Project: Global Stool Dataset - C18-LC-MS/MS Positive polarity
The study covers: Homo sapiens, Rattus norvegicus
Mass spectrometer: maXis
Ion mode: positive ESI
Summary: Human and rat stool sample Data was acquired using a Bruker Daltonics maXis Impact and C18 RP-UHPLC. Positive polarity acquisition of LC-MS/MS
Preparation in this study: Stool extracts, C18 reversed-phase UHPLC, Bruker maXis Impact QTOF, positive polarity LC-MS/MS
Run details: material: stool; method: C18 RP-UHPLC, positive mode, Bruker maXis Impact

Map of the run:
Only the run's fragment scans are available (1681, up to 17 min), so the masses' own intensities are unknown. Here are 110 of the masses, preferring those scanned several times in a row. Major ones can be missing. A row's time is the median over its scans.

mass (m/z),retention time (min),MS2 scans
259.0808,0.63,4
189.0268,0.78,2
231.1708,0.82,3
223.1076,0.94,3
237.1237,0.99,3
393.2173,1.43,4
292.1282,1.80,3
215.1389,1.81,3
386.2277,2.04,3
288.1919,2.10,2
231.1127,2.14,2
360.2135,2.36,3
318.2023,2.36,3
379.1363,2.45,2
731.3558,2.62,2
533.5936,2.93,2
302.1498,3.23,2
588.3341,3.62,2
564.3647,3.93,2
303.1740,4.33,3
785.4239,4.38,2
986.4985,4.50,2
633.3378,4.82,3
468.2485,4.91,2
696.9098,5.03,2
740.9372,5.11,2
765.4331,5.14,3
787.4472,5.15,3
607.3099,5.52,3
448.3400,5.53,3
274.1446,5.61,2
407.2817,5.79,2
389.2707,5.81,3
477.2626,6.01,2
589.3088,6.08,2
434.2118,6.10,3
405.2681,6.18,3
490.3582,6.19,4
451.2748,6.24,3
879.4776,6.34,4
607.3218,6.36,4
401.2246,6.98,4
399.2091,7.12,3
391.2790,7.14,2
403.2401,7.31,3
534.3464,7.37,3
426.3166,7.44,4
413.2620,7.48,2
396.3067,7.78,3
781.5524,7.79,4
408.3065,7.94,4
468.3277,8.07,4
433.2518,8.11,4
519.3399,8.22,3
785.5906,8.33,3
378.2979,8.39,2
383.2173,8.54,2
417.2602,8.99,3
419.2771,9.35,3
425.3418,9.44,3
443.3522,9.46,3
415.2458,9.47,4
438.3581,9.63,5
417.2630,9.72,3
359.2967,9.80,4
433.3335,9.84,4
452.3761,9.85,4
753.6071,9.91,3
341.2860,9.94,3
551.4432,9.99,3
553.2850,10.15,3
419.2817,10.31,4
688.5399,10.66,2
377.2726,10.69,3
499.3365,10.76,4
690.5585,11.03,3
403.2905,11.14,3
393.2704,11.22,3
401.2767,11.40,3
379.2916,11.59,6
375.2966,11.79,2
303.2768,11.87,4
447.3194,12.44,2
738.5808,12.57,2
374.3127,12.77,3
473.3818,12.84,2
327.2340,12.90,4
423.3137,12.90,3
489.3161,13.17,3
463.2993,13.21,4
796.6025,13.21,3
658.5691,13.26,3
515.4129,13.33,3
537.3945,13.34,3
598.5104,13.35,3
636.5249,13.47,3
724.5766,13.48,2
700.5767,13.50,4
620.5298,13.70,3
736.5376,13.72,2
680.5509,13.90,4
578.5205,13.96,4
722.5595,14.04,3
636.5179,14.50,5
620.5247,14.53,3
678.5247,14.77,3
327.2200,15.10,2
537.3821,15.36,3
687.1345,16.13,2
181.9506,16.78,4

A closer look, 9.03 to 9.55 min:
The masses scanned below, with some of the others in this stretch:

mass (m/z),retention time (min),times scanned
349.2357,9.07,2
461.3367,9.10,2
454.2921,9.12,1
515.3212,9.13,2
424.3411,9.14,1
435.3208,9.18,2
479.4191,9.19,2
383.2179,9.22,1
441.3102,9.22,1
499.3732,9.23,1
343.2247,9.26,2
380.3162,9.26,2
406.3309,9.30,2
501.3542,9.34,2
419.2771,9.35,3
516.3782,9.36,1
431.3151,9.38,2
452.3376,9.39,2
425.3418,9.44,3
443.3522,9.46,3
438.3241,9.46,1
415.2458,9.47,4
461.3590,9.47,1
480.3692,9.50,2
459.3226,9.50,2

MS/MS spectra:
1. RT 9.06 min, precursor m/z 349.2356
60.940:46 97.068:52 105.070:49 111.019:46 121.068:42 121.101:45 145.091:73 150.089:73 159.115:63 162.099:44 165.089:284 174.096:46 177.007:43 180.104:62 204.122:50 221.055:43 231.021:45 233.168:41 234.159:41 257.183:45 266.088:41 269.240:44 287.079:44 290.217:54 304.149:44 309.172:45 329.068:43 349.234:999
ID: Tentative composition C21H33O4+. A better scan would help confirm this.

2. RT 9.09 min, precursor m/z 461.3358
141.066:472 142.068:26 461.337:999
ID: Tentative composition C27H45N2O4+. A better scan would help confirm this.
Fragment ions: 461.337 precursor | 141.066 C6H9N2O2+

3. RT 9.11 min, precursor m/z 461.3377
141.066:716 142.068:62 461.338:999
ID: Tentative composition C27H45N2O4+. A better scan would help confirm this.
Fragment ions: 461.338 precursor | 141.066 C6H9N2O2+

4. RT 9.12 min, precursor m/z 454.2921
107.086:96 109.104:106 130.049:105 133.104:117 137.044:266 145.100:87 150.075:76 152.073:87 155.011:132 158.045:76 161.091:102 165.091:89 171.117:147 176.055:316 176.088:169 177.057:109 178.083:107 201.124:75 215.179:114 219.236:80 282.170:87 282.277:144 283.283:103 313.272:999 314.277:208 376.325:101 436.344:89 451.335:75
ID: A weak lead: LPE 16:0, C21H44NO7P, [M+H]+.

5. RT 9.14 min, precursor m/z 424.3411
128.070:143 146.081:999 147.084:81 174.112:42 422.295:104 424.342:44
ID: Tentative composition C25H46NO4+.
Fragment ions: 424.342 precursor | 174.112 C8H16NO3+ | 146.081 C6H12NO3+ | 128.070 C6H10NO2+

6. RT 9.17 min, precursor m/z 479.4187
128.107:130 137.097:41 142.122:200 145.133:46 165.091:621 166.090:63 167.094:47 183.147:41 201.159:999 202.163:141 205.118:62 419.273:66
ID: Tentative composition C29H55N2O3+. A better scan would help confirm this.
Fragment ions: 201.159 C10H21N2O2+ | 183.147 C10H19N2O+ | 165.091 C10H13O2+ | 145.133 C7H17N2O+ | 142.122 C8H16NO+ | 137.097 C9H13O+ | 128.107 C7H14NO+

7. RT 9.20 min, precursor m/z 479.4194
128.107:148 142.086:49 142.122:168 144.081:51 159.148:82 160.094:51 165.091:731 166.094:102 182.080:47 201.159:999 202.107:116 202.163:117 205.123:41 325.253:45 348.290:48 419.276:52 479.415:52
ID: Tentative composition C29H55N2O3+. A better scan would help confirm this.
Fragment ions: 348.290 C22H38NO2+ | 205.123 C13H17O2+ | 201.159 C10H21N2O2+ | 182.080 C9H12NO3+ | 165.091 C10H13O2+ | 159.148 C8H19N2O+ | 144.081 C10H10N+ | 142.122 C8H16NO+ | 142.086 C7H12NO2+ | 128.107 C7H14NO+

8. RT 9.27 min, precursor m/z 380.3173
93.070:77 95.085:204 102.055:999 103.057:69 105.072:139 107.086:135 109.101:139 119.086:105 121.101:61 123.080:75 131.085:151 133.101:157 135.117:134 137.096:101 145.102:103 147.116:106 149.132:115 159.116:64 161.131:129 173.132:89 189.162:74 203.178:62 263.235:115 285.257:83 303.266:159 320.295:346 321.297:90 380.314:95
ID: Ion C23H42NO3+, likely [M+H]+ of C23H41NO3; structure open.
Fragment ions: 380.314 precursor | 320.295 C21H38NO+ (loss of C2H4O2) | 303.266 C21H35O+ (loss of C2H7NO2) | 285.257 C21H33+ | 263.235 C18H31O+ | 203.178 C15H23+ | 189.162 C14H21+ | 173.132 C13H17+ | 161.131 C12H17+ | 159.116 C12H15+ | 149.132 C11H17+ | 147.116 C11H15+ | 145.102 C11H13+ | 137.096 C9H13O+ | 135.117 C10H15+ | 133.101 C10H13+ | 131.085 C10H11+ | 123.080 C8H11O+ | 121.101 C9H13+ | 119.086 C9H11+ | 109.101 C8H13+ | 107.086 C8H11+ | 105.072 C8H9+ | 102.055 C4H8NO2+ | 95.085 C7H11+ | 93.070 C7H9+

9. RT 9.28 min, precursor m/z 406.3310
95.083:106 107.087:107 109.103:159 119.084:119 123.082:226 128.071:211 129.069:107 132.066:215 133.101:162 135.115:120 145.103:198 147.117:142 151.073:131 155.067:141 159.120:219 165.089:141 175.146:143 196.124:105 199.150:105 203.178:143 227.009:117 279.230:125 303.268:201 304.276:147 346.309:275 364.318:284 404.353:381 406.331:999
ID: Tentative composition C25H44NO3+.
Fragment ions: 406.331 precursor | 364.318 C23H42NO2+ (loss of C2H2O) | 346.309 C23H40NO+ (loss of C2H4O2) | 303.268 C21H35O+ | 279.230 C18H31O2+ | 203.178 C15H23+ | 199.150 C15H19+ | 175.146 C13H19+ | 165.089 C10H13O2+ | 147.117 C11H15+ | 145.103 C11H13+ | 133.101 C10H13+ | 132.066 C5H10NO3+ | 129.069 C10H9+ | 128.071 C6H10NO2+ | 123.082 C8H11O+ | 119.084 C9H11+ | 109.103 C8H13+ | 107.087 C8H11+

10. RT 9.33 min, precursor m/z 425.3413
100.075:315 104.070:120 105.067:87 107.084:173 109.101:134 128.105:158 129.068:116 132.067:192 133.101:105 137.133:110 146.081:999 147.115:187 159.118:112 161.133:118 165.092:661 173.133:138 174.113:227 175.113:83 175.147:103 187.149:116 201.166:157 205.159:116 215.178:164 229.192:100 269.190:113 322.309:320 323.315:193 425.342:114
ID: Tentative composition C29H45O2+. A better scan would help confirm this. Some main peaks are unassigned, so the spectrum may be mixed.

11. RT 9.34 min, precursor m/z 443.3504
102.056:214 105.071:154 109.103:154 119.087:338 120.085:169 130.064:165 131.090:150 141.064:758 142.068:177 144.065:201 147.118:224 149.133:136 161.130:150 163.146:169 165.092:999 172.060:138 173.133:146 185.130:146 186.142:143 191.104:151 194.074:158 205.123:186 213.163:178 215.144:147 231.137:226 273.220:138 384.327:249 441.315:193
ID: Tentative composition C29H47O3+. A better scan would help confirm this.
Fragment ions: 273.220 C19H29O+ | 231.137 C15H19O2+ | 215.144 C15H19O+ | 213.163 C16H21+ | 205.123 C13H17O2+ | 191.104 C12H15O2+ | 173.133 C13H17+ | 165.092 C10H13O2+ | 163.146 C12H19+ | 149.133 C11H17+ | 147.118 C11H15+ | 119.087 C9H11+ | 109.103 C8H13+ | 105.071 C8H9+

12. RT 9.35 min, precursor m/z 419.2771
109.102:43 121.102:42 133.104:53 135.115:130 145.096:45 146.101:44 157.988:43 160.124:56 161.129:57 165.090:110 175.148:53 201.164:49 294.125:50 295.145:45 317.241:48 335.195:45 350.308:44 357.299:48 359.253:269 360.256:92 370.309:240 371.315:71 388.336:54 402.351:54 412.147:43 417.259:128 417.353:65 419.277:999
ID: Tentative composition C25H39O5+. A better scan would help confirm this.

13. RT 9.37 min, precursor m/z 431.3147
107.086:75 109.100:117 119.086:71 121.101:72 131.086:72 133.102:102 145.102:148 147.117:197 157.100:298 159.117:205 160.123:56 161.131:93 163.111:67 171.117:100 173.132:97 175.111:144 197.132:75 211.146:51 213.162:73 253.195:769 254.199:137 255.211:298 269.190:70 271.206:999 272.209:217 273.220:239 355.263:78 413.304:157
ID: Tentative composition C27H43O4+. A better scan would help confirm this.
Fragment ions: 413.304 C27H41O3+ (loss of H2O) | 355.263 C24H35O2+ (loss of C3H8O2) | 273.220 C19H29O+ | 271.206 C19H27O+ | 269.190 C19H25O+ | 255.211 C19H27+ | 253.195 C19H25+ | 213.162 C16H21+ | 211.146 C16H19+ | 197.132 C15H17+ | 175.111 C12H15O+ | 173.132 C13H17+ | 171.117 C13H15+ | 163.111 C11H15O+ | 161.131 C12H17+ | 159.117 C12H15+ | 157.100 C12H13+ | 147.117 C11H15+ | 145.102 C11H13+ | 133.102 C10H13+ | 131.086 C10H11+ | 121.101 C9H13+ | 119.086 C9H11+ | 109.100 C8H13+ | 107.086 C8H11+
Ranked candidates for C27H42O4 [M+H]+: Isonarthogenin, CC1C2C(CC3C4CC=C5CC(O)CCC5(C)C4CCC32C)OC12CCC(CO)CO2 (0.04) | CC1C2C(CC3C4CCC5CC(O)CCC5(C)C4C=CC32C)OC12CCC(C)(O)CO2 (0.04) | CC(C=O)CCC1(O)OC2CC3C4CC=C5CC(O)CCC5(C)C4CCC3(C)C2C1C (0.03) | something else (0.89)

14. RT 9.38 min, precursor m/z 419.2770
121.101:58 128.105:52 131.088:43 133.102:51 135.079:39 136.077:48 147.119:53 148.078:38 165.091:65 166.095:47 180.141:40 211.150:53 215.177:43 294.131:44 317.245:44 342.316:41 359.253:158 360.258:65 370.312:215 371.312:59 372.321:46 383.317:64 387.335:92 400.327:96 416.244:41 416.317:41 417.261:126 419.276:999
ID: Tentative composition C25H39O5+. A better scan would help confirm this.

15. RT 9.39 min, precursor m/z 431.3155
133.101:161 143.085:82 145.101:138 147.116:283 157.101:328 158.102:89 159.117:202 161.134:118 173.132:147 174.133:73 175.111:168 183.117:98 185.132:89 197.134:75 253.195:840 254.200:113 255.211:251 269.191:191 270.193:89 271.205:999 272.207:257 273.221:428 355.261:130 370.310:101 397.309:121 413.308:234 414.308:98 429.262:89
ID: Ion C27H43O4+, likely [M+H]+ of C27H42O4; structure open. A better scan would help confirm this.
Fragment ions: 413.308 C27H41O3+ (loss of H2O) | 355.261 C24H35O2+ (loss of C3H8O2) | 273.221 C19H29O+ | 271.205 C19H27O+ | 269.191 C19H25O+ | 255.211 C19H27+ | 253.195 C19H25+ | 197.134 C15H17+ | 185.132 C14H17+ | 183.117 C14H15+ | 175.111 C12H15O+ | 173.132 C13H17+ | 161.134 C12H17+ | 159.117 C12H15+ | 157.101 C12H13+ | 147.116 C11H15+ | 145.101 C11H13+ | 143.085 C11H11+ | 133.101 C10H13+
Ranked candidates for C27H42O4 [M+H]+: Isonarthogenin, CC1C2C(CC3C4CC=C5CC(O)CCC5(C)C4CCC32C)OC12CCC(CO)CO2 (0.04) | CC1C2C(CC3C4CCC5CC(O)CCC5(C)C4C=CC32C)OC12CCC(C)(O)CO2 (0.04) | CC(C=O)CCC1(O)OC2CC3C4CC=C5CC(O)CCC5(C)C4CCC3(C)C2C1C (0.03) | Nuatigenin, CC1C2C(CC3C4CC=C5CC(O)CCC5(C)C4CCC32C)OC12CCC(C)(CO)O2 (0.03) | CC(CCC1OC2CC3C4CC=C5CC(O)CCC5(C)C4CCC3(C)C2C1C)C(=O)O (0.03) | something else (0.83)

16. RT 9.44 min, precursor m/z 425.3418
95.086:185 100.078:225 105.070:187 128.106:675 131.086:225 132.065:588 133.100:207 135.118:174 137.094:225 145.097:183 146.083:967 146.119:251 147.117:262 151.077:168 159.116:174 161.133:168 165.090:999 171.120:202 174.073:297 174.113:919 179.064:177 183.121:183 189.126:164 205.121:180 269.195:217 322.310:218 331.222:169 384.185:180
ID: Tentative composition C29H45O2+. A better scan would help confirm this. Some main peaks are unassigned, so the spectrum may be mixed.

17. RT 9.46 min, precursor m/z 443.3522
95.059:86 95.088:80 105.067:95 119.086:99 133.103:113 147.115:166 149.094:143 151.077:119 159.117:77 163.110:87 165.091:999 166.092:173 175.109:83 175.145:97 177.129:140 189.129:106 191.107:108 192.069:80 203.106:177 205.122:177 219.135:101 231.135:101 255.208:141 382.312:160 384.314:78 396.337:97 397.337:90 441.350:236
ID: Tentative composition C29H47O3+.
Fragment ions: 255.208 C19H27+ | 231.135 C15H19O2+ | 205.122 C13H17O2+ | 203.106 C13H15O2+ | 191.107 C12H15O2+ | 189.129 C13H17O+ | 177.129 C12H17O+ | 165.091 C10H13O2+ | 163.110 C11H15O+ | 159.117 C12H15+ | 151.077 C9H11O2+ | 147.115 C11H15+ | 119.086 C9H11+

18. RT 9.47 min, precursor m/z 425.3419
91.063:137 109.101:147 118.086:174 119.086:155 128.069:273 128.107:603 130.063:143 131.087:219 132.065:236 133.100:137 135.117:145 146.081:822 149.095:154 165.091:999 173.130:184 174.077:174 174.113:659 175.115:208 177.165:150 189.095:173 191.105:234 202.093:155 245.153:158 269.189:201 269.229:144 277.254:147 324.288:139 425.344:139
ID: Tentative composition C29H45O2+. A better scan would help confirm this. Some main peaks are unassigned, so the spectrum may be mixed.

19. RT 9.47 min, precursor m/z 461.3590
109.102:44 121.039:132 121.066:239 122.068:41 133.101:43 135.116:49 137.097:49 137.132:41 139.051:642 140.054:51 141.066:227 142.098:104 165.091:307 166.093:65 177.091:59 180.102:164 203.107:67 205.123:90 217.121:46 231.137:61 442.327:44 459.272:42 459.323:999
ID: Tentative composition C29H49O4+. A better scan would help confirm this. Some main peaks are unassigned, so the spectrum may be mixed.

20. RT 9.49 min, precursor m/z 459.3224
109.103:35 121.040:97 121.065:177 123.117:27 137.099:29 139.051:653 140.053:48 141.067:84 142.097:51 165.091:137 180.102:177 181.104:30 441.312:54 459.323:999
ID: Tentative composition C27H43N2O4+. A better scan would help confirm this.
Fragment ions: 459.323 precursor | 441.312 C27H41N2O3+ (loss of H2O) | 180.102 C10H14NO2+ | 165.091 C10H13O2+ | 141.067 C6H9N2O2+ | 139.051 C6H7N2O2+ | 123.117 C9H15+ | 121.065 C8H9O+ | 121.040 C6H5N2O+ | 109.103 C8H13+
Ranked candidates for C27H42N2O4 [M+H]+: COCC12CCC(C)(O)CC1CCC1C3CCC(C(=O)Cn4cc(OC)cn4)C3(C)CCC12 (0.10) | COCC1(O)CCC2(C)C(CCC3C2CCC2(C)C(C(=O)Cn4cc(OC)cn4)CCC32)C1 (0.06) | something else (0.84)

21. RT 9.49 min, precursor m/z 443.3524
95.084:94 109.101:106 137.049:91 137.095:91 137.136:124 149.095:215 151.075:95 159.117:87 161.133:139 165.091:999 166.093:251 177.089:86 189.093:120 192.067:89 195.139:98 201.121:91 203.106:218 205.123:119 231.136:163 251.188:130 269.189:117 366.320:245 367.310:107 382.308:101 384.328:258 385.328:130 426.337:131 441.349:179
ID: Tentative composition C29H47O3+.
Fragment ions: 269.189 C19H25O+ | 231.136 C15H19O2+ | 205.123 C13H17O2+ | 203.106 C13H15O2+ | 195.139 C12H19O2+ | 165.091 C10H13O2+ | 161.133 C12H17+ | 159.117 C12H15+ | 151.075 C9H11O2+ | 149.095 C10H13O+ | 137.095 C9H13O+ | 109.101 C8H13+ | 95.084 C7H11+

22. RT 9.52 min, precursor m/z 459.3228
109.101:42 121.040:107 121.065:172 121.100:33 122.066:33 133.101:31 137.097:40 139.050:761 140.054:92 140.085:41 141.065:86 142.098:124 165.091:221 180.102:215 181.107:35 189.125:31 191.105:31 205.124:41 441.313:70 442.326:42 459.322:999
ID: Tentative composition C27H43N2O4+. A better scan would help confirm this.
Fragment ions: 459.322 precursor | 441.313 C27H41N2O3+ (loss of H2O) | 205.124 C13H17O2+ | 189.125 C8H17N2O3+ | 180.102 C10H14NO2+ | 165.091 C10H13O2+ | 141.065 C6H9N2O2+ | 139.050 C6H7N2O2+ | 137.097 C9H13O+ | 133.101 C10H13+ | 121.100 C9H13+ | 121.065 C8H9O+ | 121.040 C6H5N2O+ | 109.101 C8H13+
Ranked candidates for C27H42N2O4 [M+H]+: COCC12CCC(C)(O)CC1CCC1C3CCC(C(=O)Cn4cc(OC)cn4)C3(C)CCC12 (0.11) | COCC1(O)CCC2(C)C(CCC3C2CCC2(C)C(C(=O)Cn4cc(OC)cn4)CCC32)C1 (0.07) | something else (0.82)

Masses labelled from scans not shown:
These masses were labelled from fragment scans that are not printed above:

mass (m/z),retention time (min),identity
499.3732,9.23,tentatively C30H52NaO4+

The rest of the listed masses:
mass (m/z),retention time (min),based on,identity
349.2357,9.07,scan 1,tentatively C21H33O4+
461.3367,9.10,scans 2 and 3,tentatively C27H45N2O4+
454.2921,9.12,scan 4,"tentatively LPE 16:0, C21H44NO7P [M+H]+"
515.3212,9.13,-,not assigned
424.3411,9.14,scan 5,tentatively C25H46NO4+
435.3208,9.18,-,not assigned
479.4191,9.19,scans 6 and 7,tentatively C29H55N2O3+
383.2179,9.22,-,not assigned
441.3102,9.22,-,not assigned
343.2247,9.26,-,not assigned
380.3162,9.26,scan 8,probably C23H41NO3 [M+H]+
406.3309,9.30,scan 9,tentatively C25H44NO3+
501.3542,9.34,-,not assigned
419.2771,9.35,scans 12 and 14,tentatively C25H39O5+
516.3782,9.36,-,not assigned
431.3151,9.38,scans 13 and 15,probably C27H42O4 [M+H]+
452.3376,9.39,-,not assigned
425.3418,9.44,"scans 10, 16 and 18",tentatively C29H45O2+ (the spectrum may be mixed)
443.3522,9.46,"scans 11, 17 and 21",tentatively C29H47O3+
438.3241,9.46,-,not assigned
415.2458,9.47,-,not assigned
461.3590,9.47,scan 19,tentatively C29H49O4+ (the spectrum may be mixed)
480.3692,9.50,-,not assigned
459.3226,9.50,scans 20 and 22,tentatively C27H43N2O4+